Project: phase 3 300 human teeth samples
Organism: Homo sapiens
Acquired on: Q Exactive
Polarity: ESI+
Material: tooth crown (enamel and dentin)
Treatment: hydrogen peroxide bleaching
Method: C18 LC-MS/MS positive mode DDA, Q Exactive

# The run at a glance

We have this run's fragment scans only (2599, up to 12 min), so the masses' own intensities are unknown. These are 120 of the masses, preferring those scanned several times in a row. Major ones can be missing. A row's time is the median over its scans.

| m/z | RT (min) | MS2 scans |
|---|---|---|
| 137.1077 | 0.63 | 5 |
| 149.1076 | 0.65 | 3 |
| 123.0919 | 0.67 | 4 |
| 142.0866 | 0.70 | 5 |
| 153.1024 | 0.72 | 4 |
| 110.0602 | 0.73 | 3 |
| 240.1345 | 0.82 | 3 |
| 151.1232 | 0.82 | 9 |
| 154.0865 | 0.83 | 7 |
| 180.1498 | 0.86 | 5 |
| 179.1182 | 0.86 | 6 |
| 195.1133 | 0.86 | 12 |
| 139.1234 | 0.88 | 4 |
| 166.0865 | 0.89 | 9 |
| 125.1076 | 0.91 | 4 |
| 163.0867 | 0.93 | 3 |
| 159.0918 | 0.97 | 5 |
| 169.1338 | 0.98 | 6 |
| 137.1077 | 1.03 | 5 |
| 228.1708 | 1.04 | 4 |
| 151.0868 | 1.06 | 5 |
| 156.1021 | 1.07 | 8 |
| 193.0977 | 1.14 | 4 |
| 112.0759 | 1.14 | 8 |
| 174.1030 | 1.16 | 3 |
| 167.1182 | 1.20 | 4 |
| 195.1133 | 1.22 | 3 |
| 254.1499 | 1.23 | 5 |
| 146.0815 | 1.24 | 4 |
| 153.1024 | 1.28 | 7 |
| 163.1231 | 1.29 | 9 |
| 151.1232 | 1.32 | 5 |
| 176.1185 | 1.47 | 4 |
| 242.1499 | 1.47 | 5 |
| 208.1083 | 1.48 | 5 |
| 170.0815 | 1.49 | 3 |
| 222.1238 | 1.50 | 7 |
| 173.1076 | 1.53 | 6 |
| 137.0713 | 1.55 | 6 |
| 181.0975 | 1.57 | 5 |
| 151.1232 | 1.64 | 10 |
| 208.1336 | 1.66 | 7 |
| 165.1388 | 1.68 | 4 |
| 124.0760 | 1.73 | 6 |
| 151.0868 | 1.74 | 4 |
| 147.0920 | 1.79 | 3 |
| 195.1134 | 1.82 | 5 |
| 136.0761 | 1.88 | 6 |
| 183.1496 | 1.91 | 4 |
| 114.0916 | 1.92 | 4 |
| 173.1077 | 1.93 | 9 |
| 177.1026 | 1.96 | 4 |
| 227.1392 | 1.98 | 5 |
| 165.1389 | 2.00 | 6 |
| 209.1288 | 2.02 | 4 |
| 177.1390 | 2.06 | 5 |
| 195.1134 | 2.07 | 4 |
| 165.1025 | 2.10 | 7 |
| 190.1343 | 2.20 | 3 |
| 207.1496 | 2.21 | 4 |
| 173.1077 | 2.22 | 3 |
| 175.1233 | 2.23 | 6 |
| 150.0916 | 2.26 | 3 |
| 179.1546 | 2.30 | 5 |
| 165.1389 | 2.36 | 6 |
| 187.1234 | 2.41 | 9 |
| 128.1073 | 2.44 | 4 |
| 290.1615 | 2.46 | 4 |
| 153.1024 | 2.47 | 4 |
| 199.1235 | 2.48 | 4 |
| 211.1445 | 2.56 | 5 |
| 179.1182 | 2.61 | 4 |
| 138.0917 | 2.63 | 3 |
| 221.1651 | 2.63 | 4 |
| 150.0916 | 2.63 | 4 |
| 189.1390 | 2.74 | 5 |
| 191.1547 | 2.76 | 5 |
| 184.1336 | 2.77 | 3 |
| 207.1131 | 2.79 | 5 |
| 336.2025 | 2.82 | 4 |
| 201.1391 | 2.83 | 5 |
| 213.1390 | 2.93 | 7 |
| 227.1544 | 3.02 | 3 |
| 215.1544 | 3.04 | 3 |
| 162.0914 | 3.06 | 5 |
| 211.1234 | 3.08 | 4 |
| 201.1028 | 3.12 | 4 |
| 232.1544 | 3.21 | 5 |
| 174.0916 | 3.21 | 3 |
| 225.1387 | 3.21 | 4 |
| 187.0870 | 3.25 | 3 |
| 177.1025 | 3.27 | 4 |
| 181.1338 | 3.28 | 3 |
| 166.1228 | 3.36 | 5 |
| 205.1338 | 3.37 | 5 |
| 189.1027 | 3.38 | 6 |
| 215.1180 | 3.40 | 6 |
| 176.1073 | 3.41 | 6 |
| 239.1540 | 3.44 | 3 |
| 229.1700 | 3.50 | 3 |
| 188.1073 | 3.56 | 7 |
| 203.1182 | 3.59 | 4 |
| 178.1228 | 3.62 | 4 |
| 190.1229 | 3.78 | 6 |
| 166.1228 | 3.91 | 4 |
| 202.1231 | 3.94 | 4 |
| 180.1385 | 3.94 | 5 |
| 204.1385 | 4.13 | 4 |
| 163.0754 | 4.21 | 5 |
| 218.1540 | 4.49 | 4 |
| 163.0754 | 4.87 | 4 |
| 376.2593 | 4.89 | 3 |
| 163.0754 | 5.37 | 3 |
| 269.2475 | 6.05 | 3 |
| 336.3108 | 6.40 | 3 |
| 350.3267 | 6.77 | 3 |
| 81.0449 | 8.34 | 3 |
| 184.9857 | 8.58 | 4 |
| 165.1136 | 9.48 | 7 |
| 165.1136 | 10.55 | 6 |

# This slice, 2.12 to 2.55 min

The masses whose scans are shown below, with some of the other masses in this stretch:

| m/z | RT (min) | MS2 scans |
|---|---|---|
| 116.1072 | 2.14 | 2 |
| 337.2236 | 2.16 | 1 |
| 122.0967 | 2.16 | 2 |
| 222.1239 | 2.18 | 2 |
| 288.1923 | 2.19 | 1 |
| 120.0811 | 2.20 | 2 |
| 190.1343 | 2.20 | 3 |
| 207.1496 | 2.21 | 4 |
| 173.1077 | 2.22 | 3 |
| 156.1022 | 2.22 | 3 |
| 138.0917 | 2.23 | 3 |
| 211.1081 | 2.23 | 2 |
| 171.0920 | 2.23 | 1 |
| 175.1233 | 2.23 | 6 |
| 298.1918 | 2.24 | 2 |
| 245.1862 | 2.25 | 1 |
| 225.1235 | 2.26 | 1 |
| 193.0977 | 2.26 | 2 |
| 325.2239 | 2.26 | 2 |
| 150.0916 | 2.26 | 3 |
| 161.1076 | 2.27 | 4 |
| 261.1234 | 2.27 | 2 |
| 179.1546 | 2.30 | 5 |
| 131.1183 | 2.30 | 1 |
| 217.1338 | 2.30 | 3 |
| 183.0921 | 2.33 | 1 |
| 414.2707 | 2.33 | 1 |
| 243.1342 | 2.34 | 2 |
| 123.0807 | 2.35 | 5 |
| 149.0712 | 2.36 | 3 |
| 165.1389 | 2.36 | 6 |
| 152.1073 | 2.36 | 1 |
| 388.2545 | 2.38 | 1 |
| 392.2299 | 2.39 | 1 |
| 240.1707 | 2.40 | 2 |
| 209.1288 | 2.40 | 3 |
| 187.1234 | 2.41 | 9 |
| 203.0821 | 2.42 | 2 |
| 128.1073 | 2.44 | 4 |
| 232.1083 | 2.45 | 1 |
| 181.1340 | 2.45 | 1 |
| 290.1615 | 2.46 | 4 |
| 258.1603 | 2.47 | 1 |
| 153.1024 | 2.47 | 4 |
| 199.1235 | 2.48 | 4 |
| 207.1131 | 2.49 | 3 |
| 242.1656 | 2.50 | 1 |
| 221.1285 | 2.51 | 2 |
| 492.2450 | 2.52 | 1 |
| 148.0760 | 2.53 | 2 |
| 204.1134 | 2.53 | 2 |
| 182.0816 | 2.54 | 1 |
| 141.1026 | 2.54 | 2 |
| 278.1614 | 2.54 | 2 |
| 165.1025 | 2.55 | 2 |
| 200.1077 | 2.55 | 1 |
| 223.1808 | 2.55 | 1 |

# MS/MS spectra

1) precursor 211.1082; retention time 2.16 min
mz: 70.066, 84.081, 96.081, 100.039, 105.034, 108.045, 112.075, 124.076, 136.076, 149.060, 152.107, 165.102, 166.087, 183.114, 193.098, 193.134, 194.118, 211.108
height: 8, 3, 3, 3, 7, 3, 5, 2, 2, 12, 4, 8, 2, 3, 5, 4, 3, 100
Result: Tentative composition C10H15N2O3+.
Fragment ions: 211.108: precursor; 193.098: C10H13N2O2+ (loss of H2O); 183.114: C9H15N2O2+ (loss of CO); 166.087: C9H12NO2+ (loss of CH3NO); 165.102: C9H13N2O+ (loss of CH2O2); 152.107: C9H14NO+ (loss of CHNO2); 149.060: C9H9O2+ (loss of CH6N2O); 136.076: C8H10NO+ (loss of C2H5NO2); 124.076: C7H10NO+ (loss of C3H5NO2); 112.075: C6H10NO+ (loss of C4H5NO2); 108.045: C6H6NO+; 105.034: C7H5O+; 100.039: C4H6NO2+; 96.081: C6H10N+; 84.081: C5H10N+; 70.066: C4H8N+

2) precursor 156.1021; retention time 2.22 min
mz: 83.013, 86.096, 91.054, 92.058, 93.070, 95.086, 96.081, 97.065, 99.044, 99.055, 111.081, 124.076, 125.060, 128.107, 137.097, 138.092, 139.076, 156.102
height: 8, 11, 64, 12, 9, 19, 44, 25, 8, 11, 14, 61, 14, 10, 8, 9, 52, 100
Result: Likely formula C8H13NO2 ([M+H]+, ion C8H14NO2+).
Fragment ions: 156.102: precursor; 139.076: C8H11O2+ (loss of NH3); 138.092: C8H12NO+ (loss of H2O); 128.107: C7H14NO+ (loss of CO); 125.060: C7H9O2+ (loss of CH5N); 124.076: C7H10NO+ (loss of CH4O); 111.081: C7H11O+ (loss of CH3NO); 99.044: C5H7O2+ (loss of C3H7N); 97.065: C6H9O+ (loss of C2H5NO); 96.081: C6H10N+ (loss of C2H4O2); 95.086: C7H11+ (loss of CH3NO2); 93.070: C7H9+ (loss of CH5NO2); 91.054: C7H7+; 86.096: C5H12N+ (loss of C3H2O2); 83.013: C4H3O2+ (loss of C4H11N)

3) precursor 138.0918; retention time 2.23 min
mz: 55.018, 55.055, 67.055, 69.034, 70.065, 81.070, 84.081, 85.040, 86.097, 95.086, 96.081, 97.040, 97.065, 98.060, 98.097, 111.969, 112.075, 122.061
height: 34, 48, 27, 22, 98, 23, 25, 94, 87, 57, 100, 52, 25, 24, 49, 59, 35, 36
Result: Elutes with scan 2, and together they fit one molecule, C8H13NO2, as [M+H]+ there and [M+H-H2O]+ here. That would make the ion C8H12NO+.
Fragment ions: 122.061: C7H8NO+ (loss of CH4); 112.075: C6H10NO+ (loss of C2H2); 98.060: C5H8NO+ (loss of C3H4); 97.065: C6H9O+ (loss of C2H3N); 96.081: C6H10N+ (loss of C2H2O); 95.086: C7H11+ (loss of HNCO); 84.081: C5H10N+ (loss of C3H2O); 81.070: C6H9+ (loss of C2H3NO); 70.065: C4H8N+ (loss of C4H4O); 69.034: C4H5O+ (loss of C4H7N); 67.055: C5H7+ (loss of C3H5NO); 55.055: C4H7+ (loss of C4H5NO); 55.018: C3H3O+ (loss of C5H9N)

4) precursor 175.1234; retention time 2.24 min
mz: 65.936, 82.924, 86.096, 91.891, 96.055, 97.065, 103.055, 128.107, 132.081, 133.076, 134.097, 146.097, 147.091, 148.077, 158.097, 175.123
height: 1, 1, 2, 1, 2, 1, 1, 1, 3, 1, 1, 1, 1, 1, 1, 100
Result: The ion is C11H15N2+.
Candidates for C11H16N2O [M+H-H2O]+, with the chance of each: tocainide, Cc1cccc(C)c1NC(=O)C(C)N: 15%; not listed: 85%
Fragment ions: 175.123: precursor; 158.097: C11H12N+ (loss of NH3); 147.091: C9H11N2+ (loss of C2H4); 146.097: C10H12N+ (loss of CH3N); 134.097: C9H12N+ (loss of C2H3N); 133.076: C8H9N2+ (loss of C3H6); 132.081: C9H10N+ (loss of C2H5N); 103.055: C8H7+ (loss of C3H8N2); 86.096: C5H12N+ (loss of C6H3N)

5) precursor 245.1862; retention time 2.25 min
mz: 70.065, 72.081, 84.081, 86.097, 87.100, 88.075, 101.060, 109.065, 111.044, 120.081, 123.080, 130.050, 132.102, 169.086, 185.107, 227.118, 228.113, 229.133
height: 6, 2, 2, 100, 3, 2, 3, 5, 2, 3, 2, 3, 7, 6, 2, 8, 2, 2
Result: Likely formula C12H24N2O3 ([M+H]+, ion C12H25N2O3+).
Candidates for C12H24N2O3 [M+H]+, with the chance of each: Isoleucylisoleucine, CCC(C)C(N)C(=O)NC(C(=O)O)C(C)CC: 6%; Leucylleucine, CC(C)CC(N)C(=O)NC(CC(C)C)C(=O)O: 5%; H-Leu-Ile-OH, CCC(C)C(NC(=O)C(N)CC(C)C)C(=O)O: 5%; H-Ile-Leu-OH, CCC(C)C(N)C(=O)NC(CC(C)C)C(=O)O: 4%; not listed: 80%
Fragment ions: 132.102: C6H14NO2+; 109.065: C7H9O+; 86.097: C5H12N+; 70.065: C4H8N+

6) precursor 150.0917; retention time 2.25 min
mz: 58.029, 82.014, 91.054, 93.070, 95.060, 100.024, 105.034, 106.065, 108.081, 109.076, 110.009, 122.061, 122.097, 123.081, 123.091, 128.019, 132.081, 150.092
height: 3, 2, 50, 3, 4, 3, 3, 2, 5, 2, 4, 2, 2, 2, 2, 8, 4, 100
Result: The ion is C9H12NO+. Likely class: Benzene and substituted derivatives.
Fragment ions: 150.092: precursor; 132.081: C9H10N+ (loss of H2O); 123.081: C8H11O+ (loss of HCN); 108.081: C7H10N+ (loss of C2H2O); 106.065: C7H8N+ (loss of C2H4O); 105.034: C7H5O+ (loss of C2H7N); 93.070: C7H9+ (loss of C2H3NO); 91.054: C7H7+ (loss of C2H5NO); 58.029: C2H4NO+ (loss of C7H8)

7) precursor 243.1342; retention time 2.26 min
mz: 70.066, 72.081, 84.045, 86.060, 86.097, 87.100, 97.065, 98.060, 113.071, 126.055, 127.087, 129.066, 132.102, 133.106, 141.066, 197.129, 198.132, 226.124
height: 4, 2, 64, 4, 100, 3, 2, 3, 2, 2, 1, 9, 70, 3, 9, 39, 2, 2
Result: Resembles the [M+H]+ spectrum of Pyroglutamylvaline (CC(C)C(NC(=O)C1CCC(=O)N1)C(=O)O, m/z 229.1183); the precursor differs by +CH2. Likely C11H18N2O4, observed as [M+H]+. Suggests one more CH2 (methylated form or homolog). The link is tentative.
Fragment ions: 197.129: C10H17N2O2+ (loss of CH2O2); 132.102: C6H14NO2+; 129.066: C5H9N2O2+; 98.060: C5H8NO+; 86.097: C5H12N+; 84.045: C4H6NO+; 72.081: C4H10N+; 70.066: C4H8N+

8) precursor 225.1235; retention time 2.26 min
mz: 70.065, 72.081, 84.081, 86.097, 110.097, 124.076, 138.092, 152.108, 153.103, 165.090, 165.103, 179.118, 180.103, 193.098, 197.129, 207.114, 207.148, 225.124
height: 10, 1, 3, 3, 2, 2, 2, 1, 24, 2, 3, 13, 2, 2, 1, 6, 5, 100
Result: The ion is C11H17N2O3+.
Fragment ions: 225.124: precursor; 207.114: C11H15N2O2+ (loss of H2O); 197.129: C10H17N2O2+ (loss of CO); 193.098: C10H13N2O2+ (loss of CH4O); 180.103: C10H14NO2+ (loss of CH3NO); 179.118: C10H15N2O+ (loss of CH2O2); 165.103: C9H13N2O+ (loss of C2H4O2); 165.090: C10H13O2+ (loss of CH4N2O); 153.103: C8H13N2O+ (loss of C3H4O2); 152.108: C9H14NO+ (loss of C2H3NO2); 138.092: C8H12NO+ (loss of C3H5NO2); 124.076: C7H10NO+; 110.097: C7H12N+; 86.097: C5H12N+; 84.081: C5H10N+; 72.081: C4H10N+; 70.065: C4H8N+

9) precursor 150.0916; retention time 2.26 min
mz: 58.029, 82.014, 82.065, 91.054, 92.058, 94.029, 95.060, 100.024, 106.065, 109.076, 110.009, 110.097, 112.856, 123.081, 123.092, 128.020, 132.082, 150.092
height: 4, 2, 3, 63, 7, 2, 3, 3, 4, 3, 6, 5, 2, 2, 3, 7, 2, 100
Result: The ion is C9H12NO+.
Fragment ions: 150.092: precursor; 106.065: C7H8N+ (loss of C2H4O); 91.054: C7H7+ (loss of C2H5NO); 82.065: C5H8N+ (loss of C4H4O); 58.029: C2H4NO+ (loss of C7H8)

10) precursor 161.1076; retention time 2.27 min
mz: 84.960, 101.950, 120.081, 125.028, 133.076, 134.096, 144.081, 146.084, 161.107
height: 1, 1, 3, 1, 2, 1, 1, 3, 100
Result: The ion is C10H13N2+.
Fragment ions: 161.107: precursor; 146.084: C9H10N2+•; 144.081: C10H10N+ (loss of NH3); 134.096: C9H12N+ (loss of HCN); 133.076: C8H9N2+ (loss of C2H4); 120.081: C8H10N+ (loss of C2H3N)

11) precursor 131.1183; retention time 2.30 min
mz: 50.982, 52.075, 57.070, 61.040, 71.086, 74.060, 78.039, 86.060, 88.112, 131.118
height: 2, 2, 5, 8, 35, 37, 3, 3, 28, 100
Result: Likely formula C6H14N2O ([M+H]+, ion C6H15N2O+). Likely class: Organic carbonic acids and derivatives.
Candidates for C6H14N2O [M+H]+, with the chance of each: pentylurea, CCCCCNC(N)=O: 21%; 3-methylbutylurea, CC(C)CCNC(N)=O: 4%; not listed: 75%
Fragment ions: 131.118: precursor; 88.112: C5H14N+ (loss of HNCO); 86.060: C4H8NO+ (loss of C2H7N); 74.060: C3H8NO+ (loss of C3H7N); 71.086: C5H11+ (loss of CH4N2O); 57.070: C4H9+ (loss of C2H6N2O)

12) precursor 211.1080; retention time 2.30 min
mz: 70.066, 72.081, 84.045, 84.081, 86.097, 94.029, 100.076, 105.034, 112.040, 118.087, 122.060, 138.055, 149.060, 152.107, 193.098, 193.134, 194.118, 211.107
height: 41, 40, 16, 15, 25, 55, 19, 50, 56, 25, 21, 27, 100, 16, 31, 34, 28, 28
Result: Tentatively 3-methyl-2-(1H-pyrrole-2-carbonylamino)butanoic acid, CC(C)C(NC(=O)c1ccc[nH]1)C(=O)O (C10H14N2O3, [M+H]+).
Candidates, with the chance of each: 3-methyl-2-(1H-pyrrole-2-carbonylamino)butanoic acid, CC(C)C(NC(=O)c1ccc[nH]1)C(=O)O as [M+H]+: 64%; Betamipron, O=C(O)CCNC(=O)c1ccccc1 as [M+NH4]+: 6%; not listed: 30%
Fragment ions: 211.107: precursor; 193.098: C10H13N2O2+ (loss of H2O); 152.107: C9H14NO+ (loss of CHNO2); 149.060: C9H9O2+ (loss of CH6N2O); 138.055: C7H8NO2+ (loss of C3H7NO); 122.060: C7H8NO+ (loss of C3H7NO2); 118.087: C5H12NO2+ (loss of C5H3NO); 112.040: C5H6NO2+ (loss of C5H9NO); 105.034: C7H5O+; 100.076: C5H10NO+; 94.029: C5H4NO+; 86.097: C5H12N+; 84.081: C5H10N+; 84.045: C4H6NO+; 72.081: C4H10N+; 70.066: C4H8N+

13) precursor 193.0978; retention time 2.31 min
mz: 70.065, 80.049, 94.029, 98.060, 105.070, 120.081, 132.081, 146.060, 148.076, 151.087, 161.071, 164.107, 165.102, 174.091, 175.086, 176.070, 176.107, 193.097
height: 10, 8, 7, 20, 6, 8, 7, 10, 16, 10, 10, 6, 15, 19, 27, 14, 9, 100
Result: Tentative composition C10H13N2O2+.
Fragment ions: 193.097: precursor; 176.070: C10H10NO2+ (loss of NH3); 175.086: C10H11N2O+ (loss of H2O); 165.102: C9H13N2O+ (loss of CO); 161.071: C9H9N2O+ (loss of CH4O); 151.087: C8H11N2O+ (loss of C2H2O); 148.076: C9H10NO+ (loss of CH3NO); 146.060: C9H8NO+ (loss of CH5NO); 132.081: C9H10N+ (loss of CH3NO2); 120.081: C8H10N+ (loss of C2H3NO2); 105.070: C8H9+ (loss of C2H4N2O2); 98.060: C5H8NO+ (loss of C5H5NO); 94.029: C5H4NO+ (loss of C5H9NO); 80.049: C5H6N+; 70.065: C4H8N+

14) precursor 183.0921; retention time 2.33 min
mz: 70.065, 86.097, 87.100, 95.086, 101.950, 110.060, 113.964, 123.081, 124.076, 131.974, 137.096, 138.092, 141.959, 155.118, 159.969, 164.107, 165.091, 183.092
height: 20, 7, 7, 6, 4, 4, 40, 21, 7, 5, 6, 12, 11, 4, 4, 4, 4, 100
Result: Tentative composition C12H11N2+. This spectrum alone may not be enough to confirm it.

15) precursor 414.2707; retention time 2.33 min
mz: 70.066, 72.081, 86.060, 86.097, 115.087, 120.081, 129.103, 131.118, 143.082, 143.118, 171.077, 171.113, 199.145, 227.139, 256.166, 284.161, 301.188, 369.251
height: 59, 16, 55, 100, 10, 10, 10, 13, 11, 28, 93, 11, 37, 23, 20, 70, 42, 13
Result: Likely formula C19H35N5O5 ([M+H]+, ion C19H36N5O5+).
Fragment ions: 369.251: C18H33N4O4+ (loss of CH3NO); 301.188: C13H25N4O4+; 284.161: C13H22N3O4+; 256.166: C12H22N3O3+; 227.139: C11H19N2O3+; 199.145: C10H19N2O2+; 171.113: C8H15N2O2+; 171.077: C7H11N2O3+; 143.118: C7H15N2O+; 143.082: C6H11N2O2+; 131.118: C6H15N2O+; 129.103: C6H13N2O+; 120.081: C8H10N+; 115.087: C5H11N2O+; 86.097: C5H12N+; 86.060: C4H8NO+; 72.081: C4H10N+; 70.066: C4H8N+

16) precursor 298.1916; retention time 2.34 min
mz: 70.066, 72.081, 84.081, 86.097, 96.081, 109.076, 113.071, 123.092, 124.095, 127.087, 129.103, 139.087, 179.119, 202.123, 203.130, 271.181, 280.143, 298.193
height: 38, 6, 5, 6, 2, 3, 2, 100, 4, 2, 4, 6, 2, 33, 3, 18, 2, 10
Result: Tentative composition C18H24N3O+.
Fragment ions: 298.193: precursor; 271.181: C17H23N2O+ (loss of HCN); 202.123: C13H16NO+ (loss of C5H8N2); 139.087: C7H11N2O+; 129.103: C6H13N2O+; 123.092: C7H11N2+; 86.097: C5H12N+; 84.081: C5H10N+; 72.081: C4H10N+; 70.066: C4H8N+

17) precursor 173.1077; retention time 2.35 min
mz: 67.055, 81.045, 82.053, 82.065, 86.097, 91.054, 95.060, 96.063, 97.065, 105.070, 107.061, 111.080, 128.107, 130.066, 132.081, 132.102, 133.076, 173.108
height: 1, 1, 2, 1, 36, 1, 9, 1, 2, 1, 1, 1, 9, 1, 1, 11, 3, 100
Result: Tentative composition C11H13N2+.

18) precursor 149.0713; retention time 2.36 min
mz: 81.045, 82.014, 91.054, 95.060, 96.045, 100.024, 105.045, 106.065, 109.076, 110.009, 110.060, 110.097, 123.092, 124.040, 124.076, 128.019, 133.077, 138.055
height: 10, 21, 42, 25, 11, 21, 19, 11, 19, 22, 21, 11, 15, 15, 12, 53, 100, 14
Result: Tentative composition C8H9N2O+.

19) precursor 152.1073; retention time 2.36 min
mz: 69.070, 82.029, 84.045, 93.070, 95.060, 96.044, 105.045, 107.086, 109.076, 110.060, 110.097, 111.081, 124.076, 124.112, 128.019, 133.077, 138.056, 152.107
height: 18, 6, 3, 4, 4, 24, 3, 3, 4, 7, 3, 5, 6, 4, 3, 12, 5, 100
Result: Tentative composition C9H14NO+.
Fragment ions: 152.107: precursor; 124.112: C8H14N+ (loss of CO); 124.076: C7H10NO+ (loss of C2H4); 111.081: C7H11O+ (loss of C2H3N); 110.097: C7H12N+ (loss of C2H2O); 110.060: C6H8NO+ (loss of C3H6); 107.086: C8H11+ (loss of CH3NO); 96.044: C5H6NO+ (loss of C4H8); 93.070: C7H9+ (loss of C2H5NO); 84.045: C4H6NO+ (loss of C5H8); 82.029: C4H4NO+ (loss of C5H10); 69.070: C5H9+ (loss of C4H5NO)

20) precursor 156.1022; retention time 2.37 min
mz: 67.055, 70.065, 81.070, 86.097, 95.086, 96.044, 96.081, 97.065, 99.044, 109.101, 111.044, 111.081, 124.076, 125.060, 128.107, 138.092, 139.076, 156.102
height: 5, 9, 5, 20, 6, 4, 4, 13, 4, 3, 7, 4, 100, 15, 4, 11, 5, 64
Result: The ion is C8H14NO2+.
Fragment ions: 156.102: precursor; 139.076: C8H11O2+ (loss of NH3); 138.092: C8H12NO+ (loss of H2O); 125.060: C7H9O2+ (loss of CH5N); 124.076: C7H10NO+ (loss of CH4O); 111.044: C6H7O2+ (loss of C2H7N); 99.044: C5H7O2+ (loss of C3H7N); 97.065: C6H9O+ (loss of C2H5NO); 96.081: C6H10N+ (loss of C2H4O2); 95.086: C7H11+ (loss of CH3NO2); 86.097: C5H12N+ (loss of C3H2O2); 81.070: C6H9+ (loss of C2H5NO2); 70.065: C4H8N+ (loss of C4H6O2); 67.055: C5H7+ (loss of C3H7NO2)

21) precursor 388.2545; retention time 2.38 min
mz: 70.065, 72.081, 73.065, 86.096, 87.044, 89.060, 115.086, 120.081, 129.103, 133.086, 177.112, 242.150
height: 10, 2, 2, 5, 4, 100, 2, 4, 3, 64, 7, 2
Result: [M+NH4]+ of C16H34O9, probably Octaethylene glycol, OCCOCCOCCOCCOCCOCCOCCOCCO. Likely class: Organooxygen compounds.
Candidates for C16H34O9 [M+NH4]+, with the chance of each: Octaethylene glycol, OCCOCCOCCOCCOCCOCCOCCOCCO: 89%; not listed: 11%
Fragment ions: 177.112: C8H17O4+ (piece *CCOCCOCCOCCO); 133.086: C6H13O3+ (piece *CCOCCOCCO); 89.060: C4H9O2+ (piece *CCOCCO)

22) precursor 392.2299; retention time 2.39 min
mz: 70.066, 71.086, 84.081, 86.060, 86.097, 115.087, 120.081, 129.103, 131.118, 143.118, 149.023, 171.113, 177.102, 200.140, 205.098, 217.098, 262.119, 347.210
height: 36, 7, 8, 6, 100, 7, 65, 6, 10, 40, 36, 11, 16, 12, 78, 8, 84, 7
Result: Tentative composition C19H30N5O4+.
Fragment ions: 262.119: C13H16N3O3+; 217.098: C12H13N2O2+; 205.098: C11H13N2O2+; 200.140: C9H18N3O2+; 177.102: C10H13N2O+; 171.113: C8H15N2O2+; 149.023: C8H5O3+; 143.118: C7H15N2O+; 131.118: C6H15N2O+; 129.103: C6H13N2O+; 120.081: C8H10N+; 115.087: C5H11N2O+; 86.097: C5H12N+; 86.060: C4H8NO+; 84.081: C5H10N+; 71.086: C5H11+; 70.066: C4H8N+

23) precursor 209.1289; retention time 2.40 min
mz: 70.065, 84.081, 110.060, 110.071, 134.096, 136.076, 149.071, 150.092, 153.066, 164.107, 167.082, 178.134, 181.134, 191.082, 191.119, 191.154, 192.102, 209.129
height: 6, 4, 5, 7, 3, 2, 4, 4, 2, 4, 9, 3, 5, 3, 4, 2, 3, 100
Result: The ion is C11H17N2O2+.
Fragment ions: 209.129: precursor; 192.102: C11H14NO2+ (loss of NH3); 191.119: C11H15N2O+ (loss of H2O); 181.134: C10H17N2O+ (loss of CO); 167.082: C8H11N2O2+ (loss of C3H6); 164.107: C10H14NO+ (loss of CH3NO); 153.066: C7H9N2O2+ (loss of C4H8); 150.092: C9H12NO+ (loss of C2H5NO); 149.071: C8H9N2O+ (loss of C3H8O); 136.076: C8H10NO+ (loss of C3H7NO); 134.096: C9H12N+ (loss of C2H5NO2); 110.060: C6H8NO+ (loss of C5H9NO); 84.081: C5H10N+; 70.065: C4H8N+

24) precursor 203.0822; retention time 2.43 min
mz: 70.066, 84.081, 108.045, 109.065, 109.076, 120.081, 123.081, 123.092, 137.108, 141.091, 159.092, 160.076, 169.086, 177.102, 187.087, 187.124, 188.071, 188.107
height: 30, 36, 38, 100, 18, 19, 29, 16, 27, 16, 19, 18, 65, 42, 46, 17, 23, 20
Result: Precursor loses HNCO to 160.076, CO2 to 159.092. Low-mass fragments fit 159.092 C10H11N2+, 141.091 C8H13O2+, 137.108 C8H13N2+, 123.092 C7H11N2+, 123.081 C8H11O+, 120.081 C8H10N+, 109.076 C6H9N2+, 109.065 C7H9O+, 108.045 C6H6NO+, 70.066 C4H8N+.

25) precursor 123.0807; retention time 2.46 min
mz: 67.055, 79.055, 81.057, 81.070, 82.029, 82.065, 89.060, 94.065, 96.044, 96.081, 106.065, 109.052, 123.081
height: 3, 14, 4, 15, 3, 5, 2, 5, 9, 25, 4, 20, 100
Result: Likely formula C8H10O ([M+H]+, ion C8H11O+).

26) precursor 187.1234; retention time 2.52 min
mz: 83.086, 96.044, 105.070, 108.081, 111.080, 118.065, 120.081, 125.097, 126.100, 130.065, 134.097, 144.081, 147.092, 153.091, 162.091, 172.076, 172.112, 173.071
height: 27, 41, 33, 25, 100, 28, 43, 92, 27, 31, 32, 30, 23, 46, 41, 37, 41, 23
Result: Low-mass fragments fit 172.112 C12H14N+, 147.092 C9H11N2+, 144.081 C10H10N+, 134.097 C9H12N+, 130.065 C9H8N+, 120.081 C8H10N+, 118.065 C8H8N+, 108.081 C7H10N+, 105.070 C8H9+, 83.086 C6H11+.

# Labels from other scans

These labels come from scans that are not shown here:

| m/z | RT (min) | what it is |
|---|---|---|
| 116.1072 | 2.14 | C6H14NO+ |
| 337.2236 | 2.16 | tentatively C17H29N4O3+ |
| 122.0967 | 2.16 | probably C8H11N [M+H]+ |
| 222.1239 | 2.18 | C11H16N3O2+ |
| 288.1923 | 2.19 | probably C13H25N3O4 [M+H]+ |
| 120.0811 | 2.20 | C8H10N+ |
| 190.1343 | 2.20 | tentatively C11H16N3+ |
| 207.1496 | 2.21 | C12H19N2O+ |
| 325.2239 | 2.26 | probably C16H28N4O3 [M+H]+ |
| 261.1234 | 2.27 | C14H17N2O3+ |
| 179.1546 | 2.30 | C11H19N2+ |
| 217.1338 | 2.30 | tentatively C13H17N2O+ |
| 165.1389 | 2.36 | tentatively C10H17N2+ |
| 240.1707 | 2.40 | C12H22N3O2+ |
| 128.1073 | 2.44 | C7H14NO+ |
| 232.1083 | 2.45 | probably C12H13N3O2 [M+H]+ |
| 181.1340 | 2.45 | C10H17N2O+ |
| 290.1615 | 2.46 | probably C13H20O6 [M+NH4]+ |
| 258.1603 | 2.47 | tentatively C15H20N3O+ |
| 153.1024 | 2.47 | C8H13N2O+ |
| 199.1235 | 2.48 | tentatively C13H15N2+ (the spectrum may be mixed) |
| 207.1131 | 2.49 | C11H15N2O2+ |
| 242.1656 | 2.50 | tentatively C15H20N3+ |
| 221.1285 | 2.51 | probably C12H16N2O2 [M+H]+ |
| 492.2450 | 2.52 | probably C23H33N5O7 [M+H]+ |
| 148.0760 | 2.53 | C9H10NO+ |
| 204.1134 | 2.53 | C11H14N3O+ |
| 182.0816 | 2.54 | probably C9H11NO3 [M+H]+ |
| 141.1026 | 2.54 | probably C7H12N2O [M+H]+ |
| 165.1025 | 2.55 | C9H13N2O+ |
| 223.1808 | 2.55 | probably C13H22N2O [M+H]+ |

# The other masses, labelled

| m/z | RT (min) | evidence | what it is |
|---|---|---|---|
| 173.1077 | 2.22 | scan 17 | tentatively C11H13N2+ |
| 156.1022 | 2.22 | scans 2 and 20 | probably C8H13NO2 [M+H]+ |
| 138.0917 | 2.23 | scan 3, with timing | probably [M+H-H2O]+ of the molecule that gives 156.1022 (C8H13NO2) |
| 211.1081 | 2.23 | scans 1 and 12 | tentatively 3-methyl-2-(1H-pyrrole-2-carbonylamino)butanoic acid, C10H14N2O3 [M+H]+ |
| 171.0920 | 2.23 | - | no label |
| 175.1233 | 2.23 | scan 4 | C11H15N2+ |
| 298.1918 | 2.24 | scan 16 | tentatively C18H24N3O+ |
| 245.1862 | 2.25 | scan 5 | probably C12H24N2O3 [M+H]+ |
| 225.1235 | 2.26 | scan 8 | C11H17N2O3+ |
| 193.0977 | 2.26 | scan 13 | tentatively C10H13N2O2+ |
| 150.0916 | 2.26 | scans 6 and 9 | C9H12NO+ |
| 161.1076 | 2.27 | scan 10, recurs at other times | C10H13N2+ (perhaps background, or a peak's tail) |
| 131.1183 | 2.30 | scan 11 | probably C6H14N2O [M+H]+ |
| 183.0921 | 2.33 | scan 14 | tentatively C12H11N2+ |
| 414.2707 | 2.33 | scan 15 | probably C19H35N5O5 [M+H]+ |
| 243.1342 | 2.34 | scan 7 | probably C11H18N2O4 [M+H]+ |
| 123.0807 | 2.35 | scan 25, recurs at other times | probably C8H10O [M+H]+ (perhaps background, or a peak's tail) |
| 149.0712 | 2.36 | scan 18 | tentatively C8H9N2O+ |
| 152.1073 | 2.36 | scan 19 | tentatively C9H14NO+ |
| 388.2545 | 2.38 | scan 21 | likely Octaethylene glycol, C16H34O9 [M+NH4]+, usually a lab contaminant |
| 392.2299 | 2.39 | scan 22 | tentatively C19H30N5O4+ |
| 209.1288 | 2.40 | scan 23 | C11H17N2O2+ |
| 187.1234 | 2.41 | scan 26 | no label |
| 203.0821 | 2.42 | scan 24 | no label |
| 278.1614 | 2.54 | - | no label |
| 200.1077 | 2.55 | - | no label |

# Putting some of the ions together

- At 2.22 min, 2 masses probably come from one molecule, C8H13NO2: 156.1022 [M+H]+ and 138.0917 [M+H-H2O]+.